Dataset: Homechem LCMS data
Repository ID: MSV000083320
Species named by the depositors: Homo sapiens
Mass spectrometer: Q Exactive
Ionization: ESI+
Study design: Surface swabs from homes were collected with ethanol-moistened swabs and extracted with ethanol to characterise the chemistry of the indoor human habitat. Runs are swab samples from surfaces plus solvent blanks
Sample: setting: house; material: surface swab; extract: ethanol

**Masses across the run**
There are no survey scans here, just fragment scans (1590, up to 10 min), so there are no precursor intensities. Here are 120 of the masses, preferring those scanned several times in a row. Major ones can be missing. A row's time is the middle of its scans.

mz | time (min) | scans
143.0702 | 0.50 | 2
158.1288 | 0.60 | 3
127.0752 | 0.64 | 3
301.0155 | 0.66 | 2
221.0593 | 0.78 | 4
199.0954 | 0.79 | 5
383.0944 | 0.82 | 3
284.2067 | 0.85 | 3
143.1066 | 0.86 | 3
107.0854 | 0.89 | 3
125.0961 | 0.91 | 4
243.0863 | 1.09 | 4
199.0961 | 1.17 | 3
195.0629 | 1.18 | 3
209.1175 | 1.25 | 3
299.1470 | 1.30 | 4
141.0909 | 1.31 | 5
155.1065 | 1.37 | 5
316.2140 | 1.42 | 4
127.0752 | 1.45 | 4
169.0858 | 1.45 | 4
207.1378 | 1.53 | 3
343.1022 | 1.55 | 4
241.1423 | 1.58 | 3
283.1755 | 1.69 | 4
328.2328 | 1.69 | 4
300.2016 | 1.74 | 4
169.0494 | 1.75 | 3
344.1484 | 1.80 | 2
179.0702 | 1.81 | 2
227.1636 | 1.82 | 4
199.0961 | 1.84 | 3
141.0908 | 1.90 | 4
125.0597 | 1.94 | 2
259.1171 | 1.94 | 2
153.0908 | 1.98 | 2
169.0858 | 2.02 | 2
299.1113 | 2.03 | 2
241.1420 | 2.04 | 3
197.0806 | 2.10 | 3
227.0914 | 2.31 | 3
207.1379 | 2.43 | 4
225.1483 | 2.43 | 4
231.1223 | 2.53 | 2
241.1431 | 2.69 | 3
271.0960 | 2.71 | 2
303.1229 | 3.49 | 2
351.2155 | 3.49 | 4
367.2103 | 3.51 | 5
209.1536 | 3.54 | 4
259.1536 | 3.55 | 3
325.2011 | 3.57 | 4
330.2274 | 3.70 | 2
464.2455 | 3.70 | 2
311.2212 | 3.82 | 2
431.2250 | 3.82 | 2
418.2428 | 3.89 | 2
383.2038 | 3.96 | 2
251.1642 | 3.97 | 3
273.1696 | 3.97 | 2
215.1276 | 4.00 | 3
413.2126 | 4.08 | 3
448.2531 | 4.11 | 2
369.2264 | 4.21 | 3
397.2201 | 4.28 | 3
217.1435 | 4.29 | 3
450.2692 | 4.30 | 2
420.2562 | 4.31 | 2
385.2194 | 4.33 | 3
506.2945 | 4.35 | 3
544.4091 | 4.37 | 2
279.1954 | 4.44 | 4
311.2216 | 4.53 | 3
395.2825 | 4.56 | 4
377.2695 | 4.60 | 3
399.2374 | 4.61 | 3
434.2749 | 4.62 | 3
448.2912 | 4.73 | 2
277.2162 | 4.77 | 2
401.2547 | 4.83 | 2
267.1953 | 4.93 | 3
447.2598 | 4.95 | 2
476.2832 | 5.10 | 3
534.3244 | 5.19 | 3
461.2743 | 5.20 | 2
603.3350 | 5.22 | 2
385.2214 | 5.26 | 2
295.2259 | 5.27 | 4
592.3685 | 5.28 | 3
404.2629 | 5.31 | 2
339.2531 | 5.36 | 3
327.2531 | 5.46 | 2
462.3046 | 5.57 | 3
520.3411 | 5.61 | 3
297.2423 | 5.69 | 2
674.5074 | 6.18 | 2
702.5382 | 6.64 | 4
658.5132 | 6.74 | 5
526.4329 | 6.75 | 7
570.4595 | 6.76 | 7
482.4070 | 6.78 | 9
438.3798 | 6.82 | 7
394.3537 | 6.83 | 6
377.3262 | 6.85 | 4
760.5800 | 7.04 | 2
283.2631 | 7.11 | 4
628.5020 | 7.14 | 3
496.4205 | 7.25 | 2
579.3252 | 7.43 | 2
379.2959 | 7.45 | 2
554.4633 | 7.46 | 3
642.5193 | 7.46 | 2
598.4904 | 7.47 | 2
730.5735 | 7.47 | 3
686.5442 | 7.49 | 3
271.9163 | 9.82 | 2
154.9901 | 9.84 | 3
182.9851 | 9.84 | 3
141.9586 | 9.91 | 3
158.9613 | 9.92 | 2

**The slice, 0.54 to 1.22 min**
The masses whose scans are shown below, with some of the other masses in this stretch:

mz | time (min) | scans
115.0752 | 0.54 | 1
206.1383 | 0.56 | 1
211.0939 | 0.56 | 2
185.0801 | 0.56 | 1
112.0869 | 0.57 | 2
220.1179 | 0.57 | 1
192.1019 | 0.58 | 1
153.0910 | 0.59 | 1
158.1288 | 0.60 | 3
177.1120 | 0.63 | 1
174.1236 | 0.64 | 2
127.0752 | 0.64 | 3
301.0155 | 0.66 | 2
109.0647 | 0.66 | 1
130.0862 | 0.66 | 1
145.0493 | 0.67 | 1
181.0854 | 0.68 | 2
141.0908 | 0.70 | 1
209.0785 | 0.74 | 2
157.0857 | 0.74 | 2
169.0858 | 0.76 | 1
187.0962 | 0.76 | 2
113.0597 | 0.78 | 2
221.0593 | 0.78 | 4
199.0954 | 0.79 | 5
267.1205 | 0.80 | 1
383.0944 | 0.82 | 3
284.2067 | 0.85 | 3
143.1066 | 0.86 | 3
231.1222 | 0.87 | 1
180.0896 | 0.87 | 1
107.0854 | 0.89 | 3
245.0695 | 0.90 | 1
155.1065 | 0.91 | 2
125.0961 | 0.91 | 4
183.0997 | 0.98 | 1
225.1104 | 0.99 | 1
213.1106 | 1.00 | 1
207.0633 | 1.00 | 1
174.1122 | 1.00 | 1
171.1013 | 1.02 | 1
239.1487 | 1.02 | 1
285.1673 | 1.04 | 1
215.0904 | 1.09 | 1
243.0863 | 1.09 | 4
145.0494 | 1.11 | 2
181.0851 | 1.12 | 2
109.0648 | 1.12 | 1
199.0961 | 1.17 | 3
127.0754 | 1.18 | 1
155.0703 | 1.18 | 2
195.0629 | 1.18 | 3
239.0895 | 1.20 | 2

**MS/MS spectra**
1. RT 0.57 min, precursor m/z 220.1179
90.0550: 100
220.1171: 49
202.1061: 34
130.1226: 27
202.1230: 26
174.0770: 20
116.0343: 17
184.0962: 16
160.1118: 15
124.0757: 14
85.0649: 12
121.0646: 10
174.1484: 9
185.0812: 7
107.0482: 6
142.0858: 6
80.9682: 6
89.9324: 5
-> [M+H]+ of C9H17NO5; probably pantothenic acid, CC(C)(CO)C(O)C(=O)NCCC(=O)O or a near isomer.
Peak assignments: 85.0649 C5H9O+; 90.0550 C3H8NO2+; 107.0482 C7H7O+; 116.0343 C4H6NO3+; 121.0646 C8H9O+; 124.0757 C7H10NO+; 130.1226 C7H16NO+; 142.0858 C7H12NO2+; 174.0770 C7H12NO4+; 184.0962 C9H14NO3+; 185.0812 C9H13O4+; 220.1171 C9H18NO5+ (precursor)
Candidates for C9H17NO5 [M+H]+, with the chance of each: pantothenic acid, CC(C)(CO)C(O)C(=O)NCCC(=O)O (0.47); not listed (0.53)

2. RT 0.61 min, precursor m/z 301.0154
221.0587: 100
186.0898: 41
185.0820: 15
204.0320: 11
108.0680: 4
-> Candidate ion formulas, none certain: C10H10ClN4O3S+, score 0.46. Precursor loses SO3 to 221.0587.

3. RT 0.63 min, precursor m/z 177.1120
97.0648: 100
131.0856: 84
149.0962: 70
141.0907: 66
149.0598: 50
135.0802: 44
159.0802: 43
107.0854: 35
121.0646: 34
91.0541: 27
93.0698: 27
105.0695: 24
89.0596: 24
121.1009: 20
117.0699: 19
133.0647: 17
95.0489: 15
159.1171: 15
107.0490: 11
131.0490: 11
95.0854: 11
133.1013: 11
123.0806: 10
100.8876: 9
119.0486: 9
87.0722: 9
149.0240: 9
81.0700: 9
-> Likely formula C8H16O4 ([M+H]+, ion C8H17O4+).

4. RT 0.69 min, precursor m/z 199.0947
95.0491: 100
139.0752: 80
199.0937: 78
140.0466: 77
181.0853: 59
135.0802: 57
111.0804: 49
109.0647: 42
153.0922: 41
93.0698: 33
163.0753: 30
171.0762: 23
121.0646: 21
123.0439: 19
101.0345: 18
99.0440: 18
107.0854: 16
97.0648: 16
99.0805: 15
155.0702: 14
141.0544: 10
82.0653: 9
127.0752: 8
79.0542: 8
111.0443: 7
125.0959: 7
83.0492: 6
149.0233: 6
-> Precursor loses H2O to 181.0853. Low-mass fragments fit 171.0762 C7H11N2O3+, 155.0702 C8H11O3+, 141.0544 C7H9O3+, 127.0752 C7H11O2+, 123.0439 C7H7O2+, 121.0646 C8H9O+, 111.0804 C7H11O+, 109.0647 C7H9O+, 107.0854 C8H11+, 99.0805 C6H11O+, 99.0440 C5H7O2+, 97.0648 C6H9O+, 95.0491 C6H7O+, 93.0698 C7H9+, 83.0492 C5H7O+, 82.0653 C5H8N+, 79.0542 C6H7+.

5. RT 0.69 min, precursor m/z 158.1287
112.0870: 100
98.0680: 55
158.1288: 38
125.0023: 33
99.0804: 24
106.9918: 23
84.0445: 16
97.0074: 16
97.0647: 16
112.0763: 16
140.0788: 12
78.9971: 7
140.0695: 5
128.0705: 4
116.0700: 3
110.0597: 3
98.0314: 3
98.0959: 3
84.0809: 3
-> Tentative composition C7H16N3O+.
Peak assignments: 84.0445 C4H6NO+; 97.0647 C6H9O+; 99.0804 C6H11O+; 112.0763 C6H10NO+; 112.0870 C5H10N3+; 158.1288 C7H16N3O+ (precursor)

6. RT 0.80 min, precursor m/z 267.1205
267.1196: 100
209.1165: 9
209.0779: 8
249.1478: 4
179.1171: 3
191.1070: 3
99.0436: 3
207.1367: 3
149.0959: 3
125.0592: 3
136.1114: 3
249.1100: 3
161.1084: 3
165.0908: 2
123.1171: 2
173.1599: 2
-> Tentative composition C12H20NaO5+. This scan alone may not settle the call.
Peak assignments: 99.0436 C5H7O2+; 123.1171 C9H15+; 125.0592 C7H9O2+; 149.0959 C10H13O+; 165.0908 C10H13O2+; 191.1070 C12H15O2+; 209.0779 C9H14NaO4+; 209.1165 C12H17O3+; 249.1100 C12H18NaO4+; 267.1196 C12H20NaO5+ (precursor)

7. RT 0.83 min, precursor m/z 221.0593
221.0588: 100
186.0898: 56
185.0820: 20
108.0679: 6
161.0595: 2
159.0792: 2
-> Likely formula C10H9ClN4 ([M+H]+, ion C10H10ClN4+). This scan alone may not settle the call.
Peak assignments: 185.0820 C10H9N4+; 186.0898 C10H10N4+•; 221.0588 C10H10ClN4+ (precursor)

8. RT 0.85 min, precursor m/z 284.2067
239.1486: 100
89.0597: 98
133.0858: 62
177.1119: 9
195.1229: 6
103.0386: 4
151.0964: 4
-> [M+NH4]+ of C12H26O6; best candidate, uncertain: 3,6,9,12,15-Pentaoxaheptadecan-1-ol, CCOCCOCCOCCOCCOCCO.
Peak assignments: 89.0597 C4H9O2+; 103.0386 C4H7O3+; 133.0858 C6H13O3+; 151.0964 C6H15O4+; 195.1229 C8H19O5+; 239.1486 C10H23O6+
Candidates for C12H26O6 [M+NH4]+, with the chance of each: 3,6,9,12,15-Pentaoxaheptadecan-1-ol, CCOCCOCCOCCOCCOCCO (0.55); not listed (0.45)

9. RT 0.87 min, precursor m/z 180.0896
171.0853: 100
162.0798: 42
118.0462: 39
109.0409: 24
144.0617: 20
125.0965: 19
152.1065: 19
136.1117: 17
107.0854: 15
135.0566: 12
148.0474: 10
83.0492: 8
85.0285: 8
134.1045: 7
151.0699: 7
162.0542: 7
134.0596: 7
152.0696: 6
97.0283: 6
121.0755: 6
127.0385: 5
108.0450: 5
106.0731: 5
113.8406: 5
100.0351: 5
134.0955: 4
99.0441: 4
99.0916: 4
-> Precursor loses H2O to 162.0798. Low-mass fragments fit 121.0755 C7H9N2+, 107.0854 C8H11+.

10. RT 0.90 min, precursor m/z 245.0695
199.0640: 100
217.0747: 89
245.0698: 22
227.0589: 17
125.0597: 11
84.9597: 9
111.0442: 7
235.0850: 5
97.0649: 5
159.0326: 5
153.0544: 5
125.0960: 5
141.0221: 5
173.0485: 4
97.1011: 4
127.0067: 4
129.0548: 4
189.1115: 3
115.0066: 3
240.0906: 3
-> Reads as metal adduct ion.

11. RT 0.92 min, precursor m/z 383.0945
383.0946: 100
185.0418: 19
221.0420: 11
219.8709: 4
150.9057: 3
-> Likely formula C15H20O10 ([M+Na]+, ion C15H20NaO10+).
Peak assignments: 185.0418 C6H10NaO5+; 221.0420 C9H10NaO5+; 383.0946 C15H20NaO10+ (precursor)
Candidates for C15H20O10 [M+Na]+, with the chance of each: Benzoic acid + 1O, 2MeO, O-Hex, COc1cc(C(=O)OC2OC(CO)C(O)C(O)C2O)cc(OC)c1O (0.15); Glucosyringic acid, COc1cc(C(=O)O)cc(OC)c1OC1OC(CO)C(O)C(O)C1O (0.09); COc1cc(C(=O)OC2OC(CO)C(O)C(O)C2O)cc(O)c1OC (0.09); not listed (0.67)

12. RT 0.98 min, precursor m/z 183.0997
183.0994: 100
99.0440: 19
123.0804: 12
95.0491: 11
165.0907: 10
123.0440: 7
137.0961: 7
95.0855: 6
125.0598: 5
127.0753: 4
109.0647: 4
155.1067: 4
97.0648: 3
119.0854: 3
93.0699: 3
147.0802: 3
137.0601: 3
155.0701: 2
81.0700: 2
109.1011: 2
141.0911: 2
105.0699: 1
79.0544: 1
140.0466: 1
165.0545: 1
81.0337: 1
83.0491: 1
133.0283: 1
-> Low-mass fragments fit 155.1067 C9H15O2+, 155.0701 C8H11O3+, 141.0911 C8H13O2+, 137.0961 C9H13O+, 137.0601 C8H9O2+, 127.0753 C7H11O2+, 125.0598 C7H9O2+, 123.0440 C7H7O2+, 119.0854 C9H11+, 109.1011 C8H13+, 109.0647 C7H9O+, 105.0699 C8H9+, 99.0440 C5H7O2+, 97.0648 C6H9O+, 95.0855 C7H11+, 95.0491 C6H7O+, 93.0699 C7H9+, 83.0491 C5H7O+.

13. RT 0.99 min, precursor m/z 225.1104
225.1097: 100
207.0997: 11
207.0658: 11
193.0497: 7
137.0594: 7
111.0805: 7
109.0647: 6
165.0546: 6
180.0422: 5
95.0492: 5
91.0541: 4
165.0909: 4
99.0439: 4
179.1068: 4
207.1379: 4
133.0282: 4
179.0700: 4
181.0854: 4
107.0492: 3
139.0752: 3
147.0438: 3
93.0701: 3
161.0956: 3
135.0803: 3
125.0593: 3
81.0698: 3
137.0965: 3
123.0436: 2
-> Tentative composition C10H18NaO4+. This scan alone may not settle the call.
Peak assignments: 81.0698 C6H9+; 91.0541 C7H7+; 93.0701 C7H9+; 95.0492 C6H7O+; 99.0439 C5H7O2+; 107.0492 C7H7O+; 109.0647 C7H9O+; 111.0805 C7H11O+; 123.0436 C7H7O2+; 125.0593 C7H9O2+; 137.0594 C8H9O2+; 137.0965 C9H13O+; 139.0752 C8H11O2+; 165.0909 C10H13O2+; 207.0997 C10H16NaO3+; 225.1097 C10H18NaO4+ (precursor)

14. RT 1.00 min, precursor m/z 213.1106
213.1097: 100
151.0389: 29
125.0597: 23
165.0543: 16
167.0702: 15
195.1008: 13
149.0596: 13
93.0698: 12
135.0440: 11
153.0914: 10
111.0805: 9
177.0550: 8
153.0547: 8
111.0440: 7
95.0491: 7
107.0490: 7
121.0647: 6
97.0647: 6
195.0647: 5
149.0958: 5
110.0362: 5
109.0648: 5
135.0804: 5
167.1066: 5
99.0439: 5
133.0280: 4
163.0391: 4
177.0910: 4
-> Precursor loses H2O to 195.1008, CH2O2 + H2O to 149.0958. Low-mass fragments fit 153.0914 C9H13O2+, 153.0547 C8H9O3+, 149.0958 C10H13O+, 125.0597 C7H9O2+, 121.0647 C8H9O+, 111.0805 C7H11O+, 111.0440 C6H7O2+, 109.0648 C7H9O+, 107.0490 C7H7O+, 99.0439 C5H7O2+, 97.0647 C6H9O+, 95.0491 C6H7O+, 93.0698 C7H9+.

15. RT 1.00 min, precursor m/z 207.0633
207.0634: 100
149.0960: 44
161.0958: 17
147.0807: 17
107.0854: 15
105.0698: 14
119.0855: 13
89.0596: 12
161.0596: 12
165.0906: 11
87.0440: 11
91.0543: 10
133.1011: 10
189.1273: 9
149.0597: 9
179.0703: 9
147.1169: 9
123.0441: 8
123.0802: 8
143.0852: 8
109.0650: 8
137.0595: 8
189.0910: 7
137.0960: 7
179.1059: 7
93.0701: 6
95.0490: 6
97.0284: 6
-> Low-mass fragments fit 123.0441 C7H7O2+, 119.0855 C9H11+, 109.0650 C7H9O+, 107.0854 C8H11+, 105.0698 C8H9+, 97.0284 C5H5O2+, 95.0490 C6H7O+, 93.0701 C7H9+, 91.0543 C7H7+, 89.0596 C4H9O2+, 87.0440 C4H7O2+.

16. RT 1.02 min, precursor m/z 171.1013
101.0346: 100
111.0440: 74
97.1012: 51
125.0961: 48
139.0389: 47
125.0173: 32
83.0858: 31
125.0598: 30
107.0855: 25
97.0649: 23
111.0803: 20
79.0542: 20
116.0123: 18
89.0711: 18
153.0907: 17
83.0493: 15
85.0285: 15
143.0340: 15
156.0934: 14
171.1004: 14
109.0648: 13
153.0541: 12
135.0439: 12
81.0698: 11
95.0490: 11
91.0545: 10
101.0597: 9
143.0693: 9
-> Likely formula C9H14O3 ([M+H]+, ion C9H15O3+).
Peak assignments: 79.0542 C6H7+; 81.0698 C6H9+; 83.0493 C5H7O+; 83.0858 C6H11+; 85.0285 C4H5O2+; 91.0545 C7H7+; 95.0490 C6H7O+; 97.0649 C6H9O+; 97.1012 C7H13+; 101.0597 C5H9O2+; 107.0855 C8H11+; 109.0648 C7H9O+; 111.0440 C6H7O2+; 111.0803 C7H11O+; 125.0598 C7H9O2+; 143.0693 C7H11O3+; 153.0907 C9H13O2+; 171.1004 C9H15O3+ (precursor)
Candidates for C9H14O3 [M+H]+, with the chance of each: 4-hydroxybut-2-enyl 2-methylbut-2-enoate, CC=C(C)C(=O)OCC=CCO (0.15); 4-hydroxybut-2-enyl 3-methylbut-2-enoate, CC(C)=CC(=O)OCC=CCO (0.06); not listed (0.79)

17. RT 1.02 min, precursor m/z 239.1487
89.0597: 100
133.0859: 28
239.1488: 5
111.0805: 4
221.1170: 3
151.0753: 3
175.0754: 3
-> Likely pentaethylene glycol, OCCOCCOCCOCCOCCO (C10H22O6, [M+H]+).
Peak assignments: 89.0597 C4H9O2+ (piece *CCOCCO); 133.0859 C6H13O3+ (piece *CCOCCOCCO); 239.1488 C10H23O6+ (precursor)
Candidates for C10H22O6 [M+H]+, with the chance of each: pentaethylene glycol, OCCOCCOCCOCCOCCO (0.86); not listed (0.14)

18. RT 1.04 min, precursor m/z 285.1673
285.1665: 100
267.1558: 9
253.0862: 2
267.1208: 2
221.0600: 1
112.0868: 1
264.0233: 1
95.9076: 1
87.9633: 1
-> Tentative composition C13H26NaO5+.
Peak assignments: 267.1558 C13H24NaO4+; 285.1665 C13H26NaO5+ (precursor)

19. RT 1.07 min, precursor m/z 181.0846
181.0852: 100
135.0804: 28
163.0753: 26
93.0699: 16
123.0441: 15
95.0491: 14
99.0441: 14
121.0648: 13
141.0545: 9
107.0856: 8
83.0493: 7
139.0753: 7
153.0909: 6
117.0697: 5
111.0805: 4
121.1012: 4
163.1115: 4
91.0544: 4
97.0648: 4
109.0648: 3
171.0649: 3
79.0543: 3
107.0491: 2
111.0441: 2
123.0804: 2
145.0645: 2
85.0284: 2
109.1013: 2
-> Precursor loses H2O to 163.0753, CO to 153.0909, C2H2O to 139.0753, C2H4O2 to 121.0648. Low-mass fragments fit 141.0545 C7H9O3+, 123.0441 C7H7O2+, 121.1012 C9H13+, 121.0648 C8H9O+, 117.0697 C9H9+, 111.0805 C7H11O+, 111.0441 C6H7O2+, 109.1013 C8H13+, 109.0648 C7H9O+, 107.0856 C8H11+, 107.0491 C7H7O+, 99.0441 C5H7O2+, 97.0648 C6H9O+, 95.0491 C6H7O+, 93.0699 C7H9+, 91.0544 C7H7+, 85.0284 C4H5O2+, 83.0493 C5H7O+, 79.0543 C6H7+.

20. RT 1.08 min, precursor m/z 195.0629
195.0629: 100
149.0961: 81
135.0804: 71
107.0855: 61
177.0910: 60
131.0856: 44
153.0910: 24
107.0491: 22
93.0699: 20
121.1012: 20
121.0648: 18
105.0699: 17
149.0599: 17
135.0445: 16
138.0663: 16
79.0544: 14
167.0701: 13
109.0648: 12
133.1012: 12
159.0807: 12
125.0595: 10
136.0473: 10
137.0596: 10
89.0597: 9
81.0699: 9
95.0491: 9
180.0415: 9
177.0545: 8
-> Tentative composition C8H12NaO4+.

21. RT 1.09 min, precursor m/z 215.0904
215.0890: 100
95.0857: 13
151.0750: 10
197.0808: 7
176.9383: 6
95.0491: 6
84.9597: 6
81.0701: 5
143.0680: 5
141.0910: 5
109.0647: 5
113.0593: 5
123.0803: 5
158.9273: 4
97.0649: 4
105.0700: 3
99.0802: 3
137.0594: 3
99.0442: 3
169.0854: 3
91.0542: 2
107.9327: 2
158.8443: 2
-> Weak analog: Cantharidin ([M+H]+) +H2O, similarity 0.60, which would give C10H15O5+. Precursor loses H2O to 197.0808, CH2O2 to 169.0854, CH2O2 + H2O to 151.0750, C2H2O3 to 141.0910. Low-mass fragments fit 141.0910 C8H13O2+, 113.0593 C6H9O2+, 109.0647 C7H9O+, 105.0700 C8H9+, 99.0802 C6H11O+, 99.0442 C5H7O2+, 97.0649 C6H9O+, 95.0857 C7H11+, 95.0491 C6H7O+, 91.0542 C7H7+, 81.0701 C6H9+.

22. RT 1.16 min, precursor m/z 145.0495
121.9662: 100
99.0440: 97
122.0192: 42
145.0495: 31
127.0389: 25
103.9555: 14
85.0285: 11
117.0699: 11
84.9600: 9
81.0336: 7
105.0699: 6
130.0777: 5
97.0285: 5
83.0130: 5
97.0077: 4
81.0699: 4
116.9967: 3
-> The ion is C6H9O4+.

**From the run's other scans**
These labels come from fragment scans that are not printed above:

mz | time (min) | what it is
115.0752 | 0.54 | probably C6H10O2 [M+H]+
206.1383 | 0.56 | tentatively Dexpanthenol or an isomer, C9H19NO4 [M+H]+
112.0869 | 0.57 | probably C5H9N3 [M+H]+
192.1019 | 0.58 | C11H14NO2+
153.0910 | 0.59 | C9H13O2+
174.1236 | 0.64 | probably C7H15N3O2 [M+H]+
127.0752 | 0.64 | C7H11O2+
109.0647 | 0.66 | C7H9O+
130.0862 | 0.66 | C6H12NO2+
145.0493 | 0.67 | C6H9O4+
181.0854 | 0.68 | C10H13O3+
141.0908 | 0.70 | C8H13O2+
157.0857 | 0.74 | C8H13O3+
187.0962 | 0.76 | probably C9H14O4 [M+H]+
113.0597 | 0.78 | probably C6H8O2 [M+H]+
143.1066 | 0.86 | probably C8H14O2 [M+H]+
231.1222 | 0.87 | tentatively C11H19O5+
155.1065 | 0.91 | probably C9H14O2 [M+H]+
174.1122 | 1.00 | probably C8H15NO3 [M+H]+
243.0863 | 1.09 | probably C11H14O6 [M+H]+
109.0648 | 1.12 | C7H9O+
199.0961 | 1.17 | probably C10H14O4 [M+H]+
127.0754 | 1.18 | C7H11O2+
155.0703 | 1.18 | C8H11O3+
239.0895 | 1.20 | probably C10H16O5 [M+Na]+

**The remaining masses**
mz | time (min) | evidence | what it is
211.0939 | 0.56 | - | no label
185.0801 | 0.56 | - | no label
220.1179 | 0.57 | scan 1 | likely pantothenic acid or an isomer, C9H17NO5 [M+H]+
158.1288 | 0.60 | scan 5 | tentatively C7H16N3O+
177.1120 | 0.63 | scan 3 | probably C8H16O4 [M+H]+
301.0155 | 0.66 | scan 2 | no label
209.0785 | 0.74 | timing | probably [M+Na]+ of the molecule that gives 187.0962 (C9H14O4)
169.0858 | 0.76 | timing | probably [M+H-H2O]+ of the molecule that gives 187.0962 (C9H14O4)
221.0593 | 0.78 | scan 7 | probably C10H9ClN4 [M+H]+
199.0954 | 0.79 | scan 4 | no label
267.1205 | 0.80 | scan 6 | tentatively C12H20NaO5+
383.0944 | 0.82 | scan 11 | probably C15H20O10 [M+Na]+
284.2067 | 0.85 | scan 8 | tentatively 3,6,9,12,15-Pentaoxaheptadecan-1-ol, C12H26O6 [M+NH4]+, usually a lab contaminant
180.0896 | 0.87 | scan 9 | no label
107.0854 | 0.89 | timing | probably [M+H-2H2O]+ of the molecule that gives 143.1066 (C8H14O2)
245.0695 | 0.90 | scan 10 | probably a metal adduct ion
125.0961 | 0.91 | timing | probably [M+H-H2O]+ of the molecule that gives 143.1066 (C8H14O2)
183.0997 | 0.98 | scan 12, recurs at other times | no label (perhaps background, or a peak's tail)
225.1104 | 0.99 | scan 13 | tentatively C10H18NaO4+
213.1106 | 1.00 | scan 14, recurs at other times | no label (perhaps background, or a peak's tail)
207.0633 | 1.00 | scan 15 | no label
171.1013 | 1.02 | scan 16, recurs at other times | probably C9H14O3 [M+H]+ (perhaps background, or a peak's tail)
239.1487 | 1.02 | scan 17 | likely pentaethylene glycol, C10H22O6 [M+H]+, usually a lab contaminant
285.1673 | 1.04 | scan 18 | tentatively C13H26NaO5+
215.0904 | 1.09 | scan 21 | no label
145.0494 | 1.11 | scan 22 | probably C6H9O4+
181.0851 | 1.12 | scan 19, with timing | probably [M+H-H2O]+ of the molecule that gives 199.0961 (C10H14O4)
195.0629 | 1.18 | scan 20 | tentatively C8H12NaO4+

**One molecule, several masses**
- At 0.76 min, 3 masses probably come from one molecule, C9H14O4: 187.0962 [M+H]+, 209.0785 [M+Na]+ and 169.0858 [M+H-H2O]+.
- At 0.86 min, 3 masses probably come from one molecule, C8H14O2: 143.1066 [M+H]+, 125.0961 [M+H-H2O]+ and 107.0854 [M+H-2H2O]+.
- At 1.17 min, 2 masses probably come from one molecule, C10H14O4: 199.0961 [M+H]+ and 181.0851 [M+H-H2O]+.